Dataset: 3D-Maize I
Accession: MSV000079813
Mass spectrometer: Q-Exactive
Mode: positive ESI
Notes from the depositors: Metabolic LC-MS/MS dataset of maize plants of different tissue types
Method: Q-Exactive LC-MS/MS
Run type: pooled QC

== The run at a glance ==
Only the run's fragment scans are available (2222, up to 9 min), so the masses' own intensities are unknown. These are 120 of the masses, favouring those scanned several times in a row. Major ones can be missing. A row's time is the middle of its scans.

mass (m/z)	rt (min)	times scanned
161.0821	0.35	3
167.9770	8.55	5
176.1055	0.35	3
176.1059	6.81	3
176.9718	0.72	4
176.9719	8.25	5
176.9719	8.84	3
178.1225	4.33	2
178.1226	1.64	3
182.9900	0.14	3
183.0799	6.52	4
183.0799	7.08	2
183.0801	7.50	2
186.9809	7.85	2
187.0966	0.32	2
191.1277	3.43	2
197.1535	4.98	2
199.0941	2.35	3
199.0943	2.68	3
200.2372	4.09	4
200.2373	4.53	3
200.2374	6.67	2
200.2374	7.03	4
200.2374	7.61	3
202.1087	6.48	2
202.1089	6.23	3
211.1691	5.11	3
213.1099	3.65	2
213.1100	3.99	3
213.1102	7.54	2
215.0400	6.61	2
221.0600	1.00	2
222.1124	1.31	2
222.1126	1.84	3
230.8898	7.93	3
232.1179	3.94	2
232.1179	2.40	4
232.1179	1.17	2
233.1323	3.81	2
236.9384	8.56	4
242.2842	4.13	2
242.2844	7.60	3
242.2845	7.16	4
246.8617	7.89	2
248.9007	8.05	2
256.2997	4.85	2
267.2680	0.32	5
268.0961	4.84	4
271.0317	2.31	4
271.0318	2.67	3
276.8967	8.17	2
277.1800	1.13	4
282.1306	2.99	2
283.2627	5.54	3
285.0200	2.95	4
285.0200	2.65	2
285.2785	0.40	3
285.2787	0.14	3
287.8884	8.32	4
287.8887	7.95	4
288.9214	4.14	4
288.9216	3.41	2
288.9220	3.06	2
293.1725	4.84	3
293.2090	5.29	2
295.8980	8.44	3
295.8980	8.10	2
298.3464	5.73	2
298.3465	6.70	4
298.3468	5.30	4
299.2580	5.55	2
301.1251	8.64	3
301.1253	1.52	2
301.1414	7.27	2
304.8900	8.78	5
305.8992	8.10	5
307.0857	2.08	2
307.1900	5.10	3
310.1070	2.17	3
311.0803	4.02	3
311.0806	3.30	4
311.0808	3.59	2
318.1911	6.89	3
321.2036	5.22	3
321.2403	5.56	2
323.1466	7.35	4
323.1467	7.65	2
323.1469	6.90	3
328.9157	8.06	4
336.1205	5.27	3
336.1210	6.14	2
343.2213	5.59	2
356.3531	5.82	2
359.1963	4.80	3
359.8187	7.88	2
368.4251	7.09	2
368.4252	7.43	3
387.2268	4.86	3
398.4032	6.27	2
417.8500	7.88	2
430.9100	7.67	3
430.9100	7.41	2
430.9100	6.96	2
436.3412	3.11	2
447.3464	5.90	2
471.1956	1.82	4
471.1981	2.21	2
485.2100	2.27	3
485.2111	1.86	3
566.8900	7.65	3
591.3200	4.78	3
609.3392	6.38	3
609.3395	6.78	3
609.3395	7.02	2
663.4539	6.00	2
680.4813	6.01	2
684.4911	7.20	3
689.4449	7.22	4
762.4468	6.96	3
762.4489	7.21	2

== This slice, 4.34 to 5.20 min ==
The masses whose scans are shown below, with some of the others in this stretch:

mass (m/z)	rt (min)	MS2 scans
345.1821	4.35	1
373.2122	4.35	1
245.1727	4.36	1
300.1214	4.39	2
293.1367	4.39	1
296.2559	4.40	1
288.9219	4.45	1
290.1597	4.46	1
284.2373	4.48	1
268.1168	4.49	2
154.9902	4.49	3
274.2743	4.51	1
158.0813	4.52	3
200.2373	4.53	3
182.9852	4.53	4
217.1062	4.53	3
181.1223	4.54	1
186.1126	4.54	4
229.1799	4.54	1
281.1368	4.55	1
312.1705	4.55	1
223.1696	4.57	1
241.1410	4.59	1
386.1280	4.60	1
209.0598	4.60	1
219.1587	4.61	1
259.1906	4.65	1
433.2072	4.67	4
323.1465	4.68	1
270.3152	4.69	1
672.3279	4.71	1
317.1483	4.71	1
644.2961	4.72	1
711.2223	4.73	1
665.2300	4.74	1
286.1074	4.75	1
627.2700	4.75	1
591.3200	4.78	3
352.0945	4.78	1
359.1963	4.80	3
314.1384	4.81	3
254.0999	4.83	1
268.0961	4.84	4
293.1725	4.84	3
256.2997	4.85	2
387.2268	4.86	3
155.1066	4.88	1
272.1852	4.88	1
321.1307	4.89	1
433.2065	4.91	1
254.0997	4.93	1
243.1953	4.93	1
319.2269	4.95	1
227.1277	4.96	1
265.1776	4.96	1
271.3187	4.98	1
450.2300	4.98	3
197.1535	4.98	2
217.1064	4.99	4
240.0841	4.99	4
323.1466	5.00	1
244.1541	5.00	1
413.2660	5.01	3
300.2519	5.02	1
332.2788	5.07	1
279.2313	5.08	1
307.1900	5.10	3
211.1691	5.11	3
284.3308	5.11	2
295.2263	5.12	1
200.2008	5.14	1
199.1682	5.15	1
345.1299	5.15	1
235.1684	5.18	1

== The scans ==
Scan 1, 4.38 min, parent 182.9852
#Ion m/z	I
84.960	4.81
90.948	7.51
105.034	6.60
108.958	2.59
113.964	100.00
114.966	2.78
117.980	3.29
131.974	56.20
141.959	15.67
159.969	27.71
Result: Reads as inorganic or metal-containing ion.

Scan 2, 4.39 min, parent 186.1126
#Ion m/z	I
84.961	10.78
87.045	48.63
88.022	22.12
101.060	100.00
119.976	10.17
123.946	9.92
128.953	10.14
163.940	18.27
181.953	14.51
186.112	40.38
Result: Best ion formula, uncertain: C9H16NO3+.
Peaks:
- 87.045 C4H7O2+ loss of C5H9NO
- 101.060 C5H9O2+ loss of C4H7NO
- 186.112 C9H16NO3+ (precursor)

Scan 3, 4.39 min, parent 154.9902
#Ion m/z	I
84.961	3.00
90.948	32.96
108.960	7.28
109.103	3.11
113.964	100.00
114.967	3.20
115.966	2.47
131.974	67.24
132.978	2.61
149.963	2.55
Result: Reads as inorganic or metal-containing ion.

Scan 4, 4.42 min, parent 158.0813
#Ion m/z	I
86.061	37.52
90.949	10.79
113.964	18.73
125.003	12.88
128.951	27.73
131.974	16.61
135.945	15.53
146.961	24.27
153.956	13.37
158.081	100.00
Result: Best ion formula, uncertain: C7H12NO3+. May be an in-source fragment.

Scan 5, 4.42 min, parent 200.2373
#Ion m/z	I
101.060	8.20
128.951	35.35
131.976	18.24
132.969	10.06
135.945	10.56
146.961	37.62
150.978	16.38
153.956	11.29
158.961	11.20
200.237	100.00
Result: Best ion formula, uncertain: C13H30N+. The call may need more than this one scan. Much of the strong signal is not assigned to this ion.

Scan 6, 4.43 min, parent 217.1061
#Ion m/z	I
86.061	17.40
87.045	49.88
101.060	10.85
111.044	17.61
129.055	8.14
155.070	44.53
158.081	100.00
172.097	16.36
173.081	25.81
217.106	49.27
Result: [M+Na]+ of C9H14N4O; best candidate, uncertain: Azimexon, CC(C)(N1CC1C#N)N1CC1C(N)=O. The call may need more than this one scan.
Structure candidates for C9H14N4O [M+Na]+, most likely first:
- 0.54 Azimexon, CC(C)(N1CC1C#N)N1CC1C(N)=O
- 0.46 other
Peaks:
- 86.061 C4H8NO+
- 158.081 C8H11N2Na+•
- 173.081 C7H10N4Na+ loss of C2H4O
- 217.106 C9H14N4NaO+ (precursor)

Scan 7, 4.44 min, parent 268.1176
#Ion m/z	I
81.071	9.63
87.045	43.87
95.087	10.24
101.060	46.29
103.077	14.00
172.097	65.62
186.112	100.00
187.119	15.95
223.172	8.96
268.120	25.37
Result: Low-mass fragments fit 101.060 C5H9O2+, 87.045 C4H7O2+.

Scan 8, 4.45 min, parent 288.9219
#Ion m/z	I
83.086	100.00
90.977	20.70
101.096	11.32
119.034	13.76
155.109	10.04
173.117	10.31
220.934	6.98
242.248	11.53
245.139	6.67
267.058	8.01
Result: Reads as inorganic or metal-containing ion. This scan alone may not settle the call.

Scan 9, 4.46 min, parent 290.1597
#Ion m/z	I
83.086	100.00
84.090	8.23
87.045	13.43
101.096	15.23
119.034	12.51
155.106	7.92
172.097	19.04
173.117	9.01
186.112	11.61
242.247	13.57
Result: Likely formula C13H20O6 ([M+NH4]+, ion C13H24NO6+).
Peaks:
- 83.086 C6H11+
- 87.045 C4H7O2+
- 101.096 C6H13O+
- 119.034 C4H7O4+
- 155.106 C9H15O2+
- 172.097 C8H14NO3+
- 173.117 C9H17O3+
- 186.112 C9H16NO3+

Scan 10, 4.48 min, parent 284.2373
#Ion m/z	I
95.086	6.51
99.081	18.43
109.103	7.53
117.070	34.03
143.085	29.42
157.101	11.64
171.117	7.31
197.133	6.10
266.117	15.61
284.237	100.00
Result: Low-mass fragments fit 171.117 C13H15+, 157.101 C12H13+, 143.085 C11H11+, 117.070 C9H9+, 95.086 C7H11+.

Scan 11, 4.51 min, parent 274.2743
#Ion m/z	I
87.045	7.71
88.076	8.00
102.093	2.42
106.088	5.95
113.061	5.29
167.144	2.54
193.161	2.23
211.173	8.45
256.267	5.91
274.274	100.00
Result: Best ion formula, uncertain: C16H36NO2+.

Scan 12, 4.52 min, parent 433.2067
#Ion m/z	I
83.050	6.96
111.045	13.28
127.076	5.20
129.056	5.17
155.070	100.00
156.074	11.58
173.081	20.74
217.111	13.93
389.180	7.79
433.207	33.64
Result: [M+H]+ of C20H32O10; best candidate, uncertain: 1,4,7,14,17,20-hexaoxacyclohexacosane-8,13,21,26-tetrone, O=C1CCCCC(=O)OCCOCCOC(=O)CCCCC(=O)OCCOCCO1. Class: Carboxylic acids and derivatives.
Structure candidates for C20H32O10 [M+H]+, most likely first:
- 0.67 1,4,7,14,17,20-hexaoxacyclohexacosane-8,13,21,26-tetrone, O=C1CCCCC(=O)OCCOCCOC(=O)CCCCC(=O)OCCOCCO1
- 0.33 other
Peaks:
- 83.050 C5H7O+
- 111.045 C6H7O2+
- 127.076 C7H11O2+
- 155.070 C8H11O3+
- 173.081 C8H13O4+
- 433.207 C20H33O10+ (precursor)

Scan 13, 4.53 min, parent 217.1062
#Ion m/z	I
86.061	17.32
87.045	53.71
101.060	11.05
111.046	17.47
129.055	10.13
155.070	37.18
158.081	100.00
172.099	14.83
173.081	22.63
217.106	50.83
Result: [M+Na]+ of C9H14N4O; best candidate, uncertain: Azimexon, CC(C)(N1CC1C#N)N1CC1C(N)=O. The call may need more than this one scan.
Structure candidates for C9H14N4O [M+Na]+, most likely first:
- 0.54 Azimexon, CC(C)(N1CC1C#N)N1CC1C(N)=O
- 0.46 other
Peaks:
- 86.061 C4H8NO+
- 129.055 C7H8NNa+•
- 158.081 C8H11N2Na+•
- 173.081 C7H10N4Na+ loss of C2H4O
- 217.106 C9H14N4NaO+ (precursor)

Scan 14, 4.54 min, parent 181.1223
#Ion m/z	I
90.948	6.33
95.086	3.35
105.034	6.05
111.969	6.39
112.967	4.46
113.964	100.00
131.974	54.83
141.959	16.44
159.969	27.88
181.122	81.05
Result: Composition C11H17O2+; not identified further. This scan alone may not settle the call. Much of the strong signal is not assigned to this ion.

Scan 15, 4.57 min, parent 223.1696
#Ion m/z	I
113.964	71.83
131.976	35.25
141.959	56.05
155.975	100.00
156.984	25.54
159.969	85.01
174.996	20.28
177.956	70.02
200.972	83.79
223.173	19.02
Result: Best ion formula, uncertain: C14H23O2+. Much of the strong signal is not assigned to this ion.

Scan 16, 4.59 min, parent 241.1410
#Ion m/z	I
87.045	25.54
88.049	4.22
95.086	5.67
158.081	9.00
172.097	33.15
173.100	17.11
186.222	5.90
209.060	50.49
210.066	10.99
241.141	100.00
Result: Low-mass fragments fit 87.045 C4H7O2+.

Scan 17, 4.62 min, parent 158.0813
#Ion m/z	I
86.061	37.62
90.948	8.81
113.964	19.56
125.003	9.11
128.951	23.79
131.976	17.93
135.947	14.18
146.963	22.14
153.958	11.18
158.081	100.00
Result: Reads as inorganic or metal-containing ion. This scan alone may not settle the call.

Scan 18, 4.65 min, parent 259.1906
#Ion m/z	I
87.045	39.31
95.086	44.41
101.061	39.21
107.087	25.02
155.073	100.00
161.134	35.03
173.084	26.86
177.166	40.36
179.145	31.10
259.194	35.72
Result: Best ion formula, uncertain: C14H27O4+. May be an in-source fragment. Much of the strong signal is not assigned to this ion.

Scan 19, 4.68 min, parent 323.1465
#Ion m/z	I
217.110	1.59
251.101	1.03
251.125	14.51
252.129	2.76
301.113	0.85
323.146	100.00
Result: Best ion formula, uncertain: C15H24NaO6+.
Structure candidates for C15H24O6 [M+Na]+, most likely first:
- 0.14 2-[2-(2-prop-2-enoyloxypropoxy)propoxy]propyl prop-2-enoate, C=CC(=O)OCC(C)OCC(C)OCC(C)OC(=O)C=C
- 0.86 other
Peaks:
- 251.125 C12H20NaO4+ loss of C3H4O2
- 323.146 C15H24NaO6+ (precursor)

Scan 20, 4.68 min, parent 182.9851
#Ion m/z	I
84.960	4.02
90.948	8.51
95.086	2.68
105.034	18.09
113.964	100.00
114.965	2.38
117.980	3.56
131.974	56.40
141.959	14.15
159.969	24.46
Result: Reads as inorganic or metal-containing ion.

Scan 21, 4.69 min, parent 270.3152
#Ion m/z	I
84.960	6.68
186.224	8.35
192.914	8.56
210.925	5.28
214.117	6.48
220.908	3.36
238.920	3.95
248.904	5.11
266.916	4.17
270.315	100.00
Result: Best ion formula, uncertain: C18H40N+. This scan alone may not settle the call.

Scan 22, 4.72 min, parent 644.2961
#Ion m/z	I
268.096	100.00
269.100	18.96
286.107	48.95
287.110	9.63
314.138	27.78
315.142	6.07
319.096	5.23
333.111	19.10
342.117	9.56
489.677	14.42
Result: Composition C36H42N3O8+; not identified further. Another ion of the same compound would help confirm this.

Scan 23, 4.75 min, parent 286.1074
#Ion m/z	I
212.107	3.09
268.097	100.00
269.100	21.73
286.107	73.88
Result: [M+H]+ of C16H15NO4, probably Coumarin 343, O=C(O)c1cc2cc3c4c(c2oc1=O)CCCN4CCC3. Class: Coumarins and derivatives.
Structure candidates for C16H15NO4 [M+H]+, most likely first:
- 0.82 Coumarin 343, O=C(O)c1cc2cc3c4c(c2oc1=O)CCCN4CCC3
- 0.18 other
Peaks:
- 268.097 C16H14NO3+ loss of H2O
- 286.107 C16H16NO4+ (precursor)

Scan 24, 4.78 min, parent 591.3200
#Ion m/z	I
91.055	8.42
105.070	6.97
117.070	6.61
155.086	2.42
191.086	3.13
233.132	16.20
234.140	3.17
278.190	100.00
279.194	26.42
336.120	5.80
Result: Best ion formula, uncertain: C38H43N2O4+.
Peaks:
- 91.055 C7H7+
- 105.070 C8H9+
- 117.070 C9H9+
- 233.132 C18H17+
- 278.190 C20H24N+

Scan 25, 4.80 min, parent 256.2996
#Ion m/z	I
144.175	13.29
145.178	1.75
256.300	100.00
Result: Composition C17H38N+; not identified further. Class: Organonitrogen compounds.
Peaks:
- 144.175 C9H22N+
- 256.300 C17H38N+ (precursor)

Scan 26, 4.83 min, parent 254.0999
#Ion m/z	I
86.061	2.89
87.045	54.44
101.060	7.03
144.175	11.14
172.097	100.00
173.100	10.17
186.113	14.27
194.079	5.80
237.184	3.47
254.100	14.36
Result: [M+Na]+ of C10H17NO5; best candidate, uncertain: 2-[acetyl(2-acetyloxyethyl)amino]ethyl acetate, CC(=O)OCCN(CCOC(C)=O)C(C)=O. Class: Carboxylic acids and derivatives.
Structure candidates for C10H17NO5 [M+Na]+, most likely first:
- 0.64 2-[acetyl(2-acetyloxyethyl)amino]ethyl acetate, CC(=O)OCCN(CCOC(C)=O)C(C)=O
- 0.36 other
Peaks:
- 87.045 C4H7O2+
- 101.060 C5H9O2+
- 172.097 C8H14NO3+ loss of C2H3NaO2
- 186.113 C9H16NO3+ loss of CHNaO2
- 194.079 C8H13NNaO3+ loss of C2H4O2
- 254.100 C10H17NNaO5+ (precursor)

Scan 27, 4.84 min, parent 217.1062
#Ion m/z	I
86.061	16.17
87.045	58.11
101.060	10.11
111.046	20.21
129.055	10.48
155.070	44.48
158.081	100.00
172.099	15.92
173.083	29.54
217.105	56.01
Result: Low-mass fragments fit 158.081 C7H12NO3+, 155.070 C8H11O3+, 129.055 C6H9O3+, 101.060 C5H9O2+, 87.045 C4H7O2+, 86.061 C4H8NO+.

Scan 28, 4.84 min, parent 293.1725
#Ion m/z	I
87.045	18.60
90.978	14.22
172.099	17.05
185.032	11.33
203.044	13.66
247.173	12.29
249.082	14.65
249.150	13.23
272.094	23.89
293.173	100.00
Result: Low-mass fragments fit 87.045 C4H7O2+.

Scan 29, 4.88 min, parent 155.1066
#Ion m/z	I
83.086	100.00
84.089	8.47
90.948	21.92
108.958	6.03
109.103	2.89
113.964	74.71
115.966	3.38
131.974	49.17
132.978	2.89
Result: Composition C9H15O2+; not identified further. May be an in-source fragment. Much of the strong signal is not assigned to this ion.

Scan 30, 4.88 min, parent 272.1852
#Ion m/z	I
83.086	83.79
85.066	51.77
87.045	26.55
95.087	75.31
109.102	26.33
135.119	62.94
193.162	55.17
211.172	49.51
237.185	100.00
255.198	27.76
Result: Best ion formula, uncertain: C14H26NO4+. This scan alone may not settle the call.

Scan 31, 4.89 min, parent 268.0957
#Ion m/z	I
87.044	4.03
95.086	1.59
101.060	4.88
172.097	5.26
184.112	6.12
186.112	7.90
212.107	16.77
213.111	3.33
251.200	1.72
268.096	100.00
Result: Best ion formula, uncertain: C16H14NO3+. This scan alone may not settle the call.
Peaks:
- 87.044 C4H7O2+
- 184.112 C13H14N+ loss of C3O3
- 212.107 C14H14NO+ loss of C2O2
- 268.096 C16H14NO3+ (precursor)

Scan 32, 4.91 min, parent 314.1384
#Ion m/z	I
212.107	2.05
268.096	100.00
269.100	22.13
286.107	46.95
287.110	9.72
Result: Composition C18H20NO4+; not identified further.

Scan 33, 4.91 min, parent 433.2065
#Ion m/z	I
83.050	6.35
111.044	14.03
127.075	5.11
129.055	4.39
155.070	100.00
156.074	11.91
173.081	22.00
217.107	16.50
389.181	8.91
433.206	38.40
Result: [M+H]+ of C20H32O10; best candidate, uncertain: 1,4,7,14,17,20-hexaoxacyclohexacosane-8,13,21,26-tetrone, O=C1CCCCC(=O)OCCOCCOC(=O)CCCCC(=O)OCCOCCO1. Class: Carboxylic acids and derivatives.
Structure candidates for C20H32O10 [M+H]+, most likely first:
- 0.67 1,4,7,14,17,20-hexaoxacyclohexacosane-8,13,21,26-tetrone, O=C1CCCCC(=O)OCCOCCOC(=O)CCCCC(=O)OCCOCCO1
- 0.33 other
Peaks:
- 83.050 C5H7O+
- 111.044 C6H7O2+
- 127.075 C7H11O2+
- 129.055 C6H9O3+
- 155.070 C8H11O3+
- 173.081 C8H13O4+
- 217.107 C10H17O5+
- 389.181 C18H29O9+ loss of C2H4O
- 433.206 C20H33O10+ (precursor)

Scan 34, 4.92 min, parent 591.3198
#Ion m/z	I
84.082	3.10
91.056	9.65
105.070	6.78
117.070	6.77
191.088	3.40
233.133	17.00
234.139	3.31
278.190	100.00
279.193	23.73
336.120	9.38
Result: Low-mass fragments fit 117.070 C9H9+, 105.070 C8H9+.

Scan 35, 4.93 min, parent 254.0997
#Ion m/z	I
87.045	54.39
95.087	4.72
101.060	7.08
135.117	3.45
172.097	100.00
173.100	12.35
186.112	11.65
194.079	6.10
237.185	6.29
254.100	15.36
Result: [M+Na]+ of C10H17NO5; best candidate, uncertain: 2-[acetyl(2-acetyloxyethyl)amino]ethyl acetate, CC(=O)OCCN(CCOC(C)=O)C(C)=O.
Structure candidates for C10H17NO5 [M+Na]+, most likely first:
- 0.63 2-[acetyl(2-acetyloxyethyl)amino]ethyl acetate, CC(=O)OCCN(CCOC(C)=O)C(C)=O
- 0.37 other
Peaks:
- 87.045 C4H7O2+
- 101.060 C5H9O2+
- 172.097 C8H14NO3+ loss of C2H3NaO2
- 186.112 C9H16NO3+ loss of CHNaO2
- 194.079 C8H13NNaO3+ loss of C2H4O2
- 254.100 C10H17NNaO5+ (precursor)

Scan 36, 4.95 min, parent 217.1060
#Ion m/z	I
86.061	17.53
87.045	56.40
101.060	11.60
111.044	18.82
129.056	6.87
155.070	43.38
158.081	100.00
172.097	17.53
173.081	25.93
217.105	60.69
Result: Best ion formula, uncertain: C9H14N4NaO+. The call may need more than this one scan.

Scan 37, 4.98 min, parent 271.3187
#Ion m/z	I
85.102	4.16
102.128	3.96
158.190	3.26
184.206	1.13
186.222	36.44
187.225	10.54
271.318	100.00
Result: Composition C18H40N+; not identified further. Class: Organonitrogen compounds. The selected precursor is its M+1 isotope peak.

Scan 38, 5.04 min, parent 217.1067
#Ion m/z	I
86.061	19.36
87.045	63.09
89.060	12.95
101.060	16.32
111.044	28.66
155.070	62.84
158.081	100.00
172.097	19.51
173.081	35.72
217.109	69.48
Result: Low-mass fragments fit 158.081 C7H12NO3+, 155.070 C8H11O3+, 111.044 C6H7O2+, 101.060 C5H9O2+, 89.060 C4H9O2+, 87.045 C4H7O2+, 86.061 C4H8NO+.

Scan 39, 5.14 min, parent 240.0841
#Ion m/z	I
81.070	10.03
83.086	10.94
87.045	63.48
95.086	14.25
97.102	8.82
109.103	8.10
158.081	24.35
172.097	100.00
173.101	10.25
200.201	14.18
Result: Likely formula C9H15NO5 ([M+Na]+, ion C9H15NNaO5+). Class: Carboxylic acids and derivatives. Another ion of the same compound would help confirm this.
Peaks:
- 81.070 C6H9+
- 83.086 C6H11+
- 87.045 C4H7O2+
- 95.086 C7H11+
- 97.102 C7H13+
- 158.081 C7H12NO3+ loss of C2H3NaO2
- 172.097 C8H14NO3+ loss of CHNaO2

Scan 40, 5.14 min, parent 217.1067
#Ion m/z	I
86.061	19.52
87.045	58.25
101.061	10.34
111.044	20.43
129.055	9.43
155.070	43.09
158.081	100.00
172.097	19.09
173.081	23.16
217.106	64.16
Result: Best ion formula, uncertain: C9H14N4NaO+. The call may need more than this one scan.

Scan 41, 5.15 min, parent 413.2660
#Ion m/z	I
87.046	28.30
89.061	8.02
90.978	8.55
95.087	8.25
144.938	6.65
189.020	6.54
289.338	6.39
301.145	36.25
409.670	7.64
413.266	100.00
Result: Best ion formula, uncertain: C24H38NaO4+.

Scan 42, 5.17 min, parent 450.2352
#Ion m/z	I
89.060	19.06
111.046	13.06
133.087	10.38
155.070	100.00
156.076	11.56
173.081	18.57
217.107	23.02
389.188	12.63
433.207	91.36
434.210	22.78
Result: [M+NH4]+ of C20H32O10, probably 1,4,7,14,17,20-hexaoxacyclohexacosane-8,13,21,26-tetrone, O=C1CCCCC(=O)OCCOCCOC(=O)CCCCC(=O)OCCOCCO1.

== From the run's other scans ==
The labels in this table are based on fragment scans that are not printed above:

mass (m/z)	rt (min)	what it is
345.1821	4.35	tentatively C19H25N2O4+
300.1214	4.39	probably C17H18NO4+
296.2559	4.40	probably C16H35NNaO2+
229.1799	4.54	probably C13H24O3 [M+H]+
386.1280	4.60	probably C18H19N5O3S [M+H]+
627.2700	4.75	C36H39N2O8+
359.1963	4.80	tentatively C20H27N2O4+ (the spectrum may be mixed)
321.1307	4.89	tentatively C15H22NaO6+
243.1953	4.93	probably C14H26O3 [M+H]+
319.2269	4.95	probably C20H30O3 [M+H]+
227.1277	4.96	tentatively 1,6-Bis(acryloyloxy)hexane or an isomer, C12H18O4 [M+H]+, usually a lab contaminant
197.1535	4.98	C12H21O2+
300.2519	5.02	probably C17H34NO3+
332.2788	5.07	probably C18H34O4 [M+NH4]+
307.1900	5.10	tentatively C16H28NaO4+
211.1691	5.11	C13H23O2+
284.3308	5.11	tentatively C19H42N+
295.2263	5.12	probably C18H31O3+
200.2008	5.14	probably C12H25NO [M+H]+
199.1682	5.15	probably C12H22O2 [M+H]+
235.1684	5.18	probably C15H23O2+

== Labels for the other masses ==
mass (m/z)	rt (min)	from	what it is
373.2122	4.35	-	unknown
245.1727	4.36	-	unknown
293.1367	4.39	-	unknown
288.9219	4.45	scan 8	probably an inorganic or metal-containing ion
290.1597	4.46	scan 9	probably C13H20O6 [M+NH4]+
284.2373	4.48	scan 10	unknown
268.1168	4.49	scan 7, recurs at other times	unknown (perhaps background, or a peak's tail)
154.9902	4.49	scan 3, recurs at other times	probably an inorganic or metal-containing ion (perhaps background, or a peak's tail)
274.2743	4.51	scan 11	tentatively C16H36NO2+
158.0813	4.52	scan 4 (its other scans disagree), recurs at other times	tentatively C7H12NO3+ (perhaps background, or a peak's tail)
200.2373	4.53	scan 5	tentatively C13H30N+ (the spectrum may be mixed)
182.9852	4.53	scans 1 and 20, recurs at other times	probably an inorganic or metal-containing ion (perhaps background, or a peak's tail)
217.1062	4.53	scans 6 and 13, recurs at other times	tentatively Azimexon, C9H14N4O [M+Na]+ (perhaps background, or a peak's tail)
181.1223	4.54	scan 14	probably C11H17O2+ (the spectrum may be mixed)
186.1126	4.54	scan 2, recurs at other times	tentatively C9H16NO3+ (perhaps background, or a peak's tail)
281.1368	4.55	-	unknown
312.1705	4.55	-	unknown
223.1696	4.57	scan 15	tentatively C14H23O2+ (the spectrum may be mixed)
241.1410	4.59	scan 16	unknown
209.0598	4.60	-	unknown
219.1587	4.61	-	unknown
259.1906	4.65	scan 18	tentatively C14H27O4+ (the spectrum may be mixed)
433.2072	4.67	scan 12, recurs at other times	tentatively 1,4,7,14,17,20-hexaoxacyclohexacosane-8,13,21,26-tetrone, C20H32O10 [M+H]+, usually a lab contaminant (perhaps background, or a peak's tail)
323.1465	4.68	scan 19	tentatively C15H24NaO6+
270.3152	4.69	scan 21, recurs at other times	tentatively C18H40N+ (perhaps background, or a peak's tail)
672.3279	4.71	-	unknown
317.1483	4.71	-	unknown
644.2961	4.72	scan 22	probably C36H42N3O8+
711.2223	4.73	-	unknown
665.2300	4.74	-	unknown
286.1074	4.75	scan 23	likely Coumarin 343, C16H15NO4 [M+H]+, usually a lab contaminant
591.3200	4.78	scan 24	tentatively C38H43N2O4+
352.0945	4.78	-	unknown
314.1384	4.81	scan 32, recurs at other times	probably C18H20NO4+ (perhaps background, or a peak's tail)
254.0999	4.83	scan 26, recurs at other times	tentatively 2-[acetyl(2-acetyloxyethyl)amino]ethyl acetate, C10H17NO5 [M+Na]+, usually a lab contaminant (perhaps background, or a peak's tail)
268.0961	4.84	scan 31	tentatively C16H14NO3+
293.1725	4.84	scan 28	unknown
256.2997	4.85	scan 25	C17H38N+
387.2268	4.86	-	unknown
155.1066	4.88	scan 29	probably C9H15O2+ (the spectrum may be mixed)
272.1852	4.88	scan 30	tentatively C14H26NO4+
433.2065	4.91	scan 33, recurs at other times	tentatively 1,4,7,14,17,20-hexaoxacyclohexacosane-8,13,21,26-tetrone, C20H32O10 [M+H]+, usually a lab contaminant (perhaps background, or a peak's tail)
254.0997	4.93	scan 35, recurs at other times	tentatively 2-[acetyl(2-acetyloxyethyl)amino]ethyl acetate, C10H17NO5 [M+Na]+, usually a lab contaminant (perhaps background, or a peak's tail)
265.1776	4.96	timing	probably [M+Na]+ of the molecule that gives 243.1953 (C14H26O3)
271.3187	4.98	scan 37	perhaps an isotope peak of C18H40N+
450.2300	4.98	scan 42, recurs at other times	likely 1,4,7,14,17,20-hexaoxacyclohexacosane-8,13,21,26-tetrone, C20H32O10 [M+NH4]+, usually a lab contaminant (perhaps background, or a peak's tail)
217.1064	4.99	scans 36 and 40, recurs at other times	tentatively C9H14N4NaO+ (perhaps background, or a peak's tail)
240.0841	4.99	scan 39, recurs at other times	probably C9H15NO5 [M+Na]+ (perhaps background, or a peak's tail)
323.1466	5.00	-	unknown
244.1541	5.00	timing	probably [M+NH4]+ of the molecule that gives 227.1277 (tentatively 1,6-Bis(acryloyloxy)hexane or an isomer), usually a lab contaminant
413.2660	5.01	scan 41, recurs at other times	tentatively C24H38NaO4+ (perhaps background, or a peak's tail)
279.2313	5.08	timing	probably [M+H-2H2O]+ of the molecule that gives 332.2788 (C18H34O4)
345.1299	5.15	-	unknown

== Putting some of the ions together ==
- At 4.93 min, 2 masses probably come from one molecule, C14H26O3: 243.1953 [M+H]+ and 265.1776 [M+Na]+.
- At 4.96 min, 2 masses probably come from one molecule, tentatively 1,6-Bis(acryloyloxy)hexane or an isomer (C12H18O4), usually a lab contaminant: 227.1277 [M+H]+ and 244.1541 [M+NH4]+.
- At 5.07 min, 2 masses probably come from one molecule, C18H34O4: 332.2788 [M+NH4]+ and 279.2313 [M+H-2H2O]+.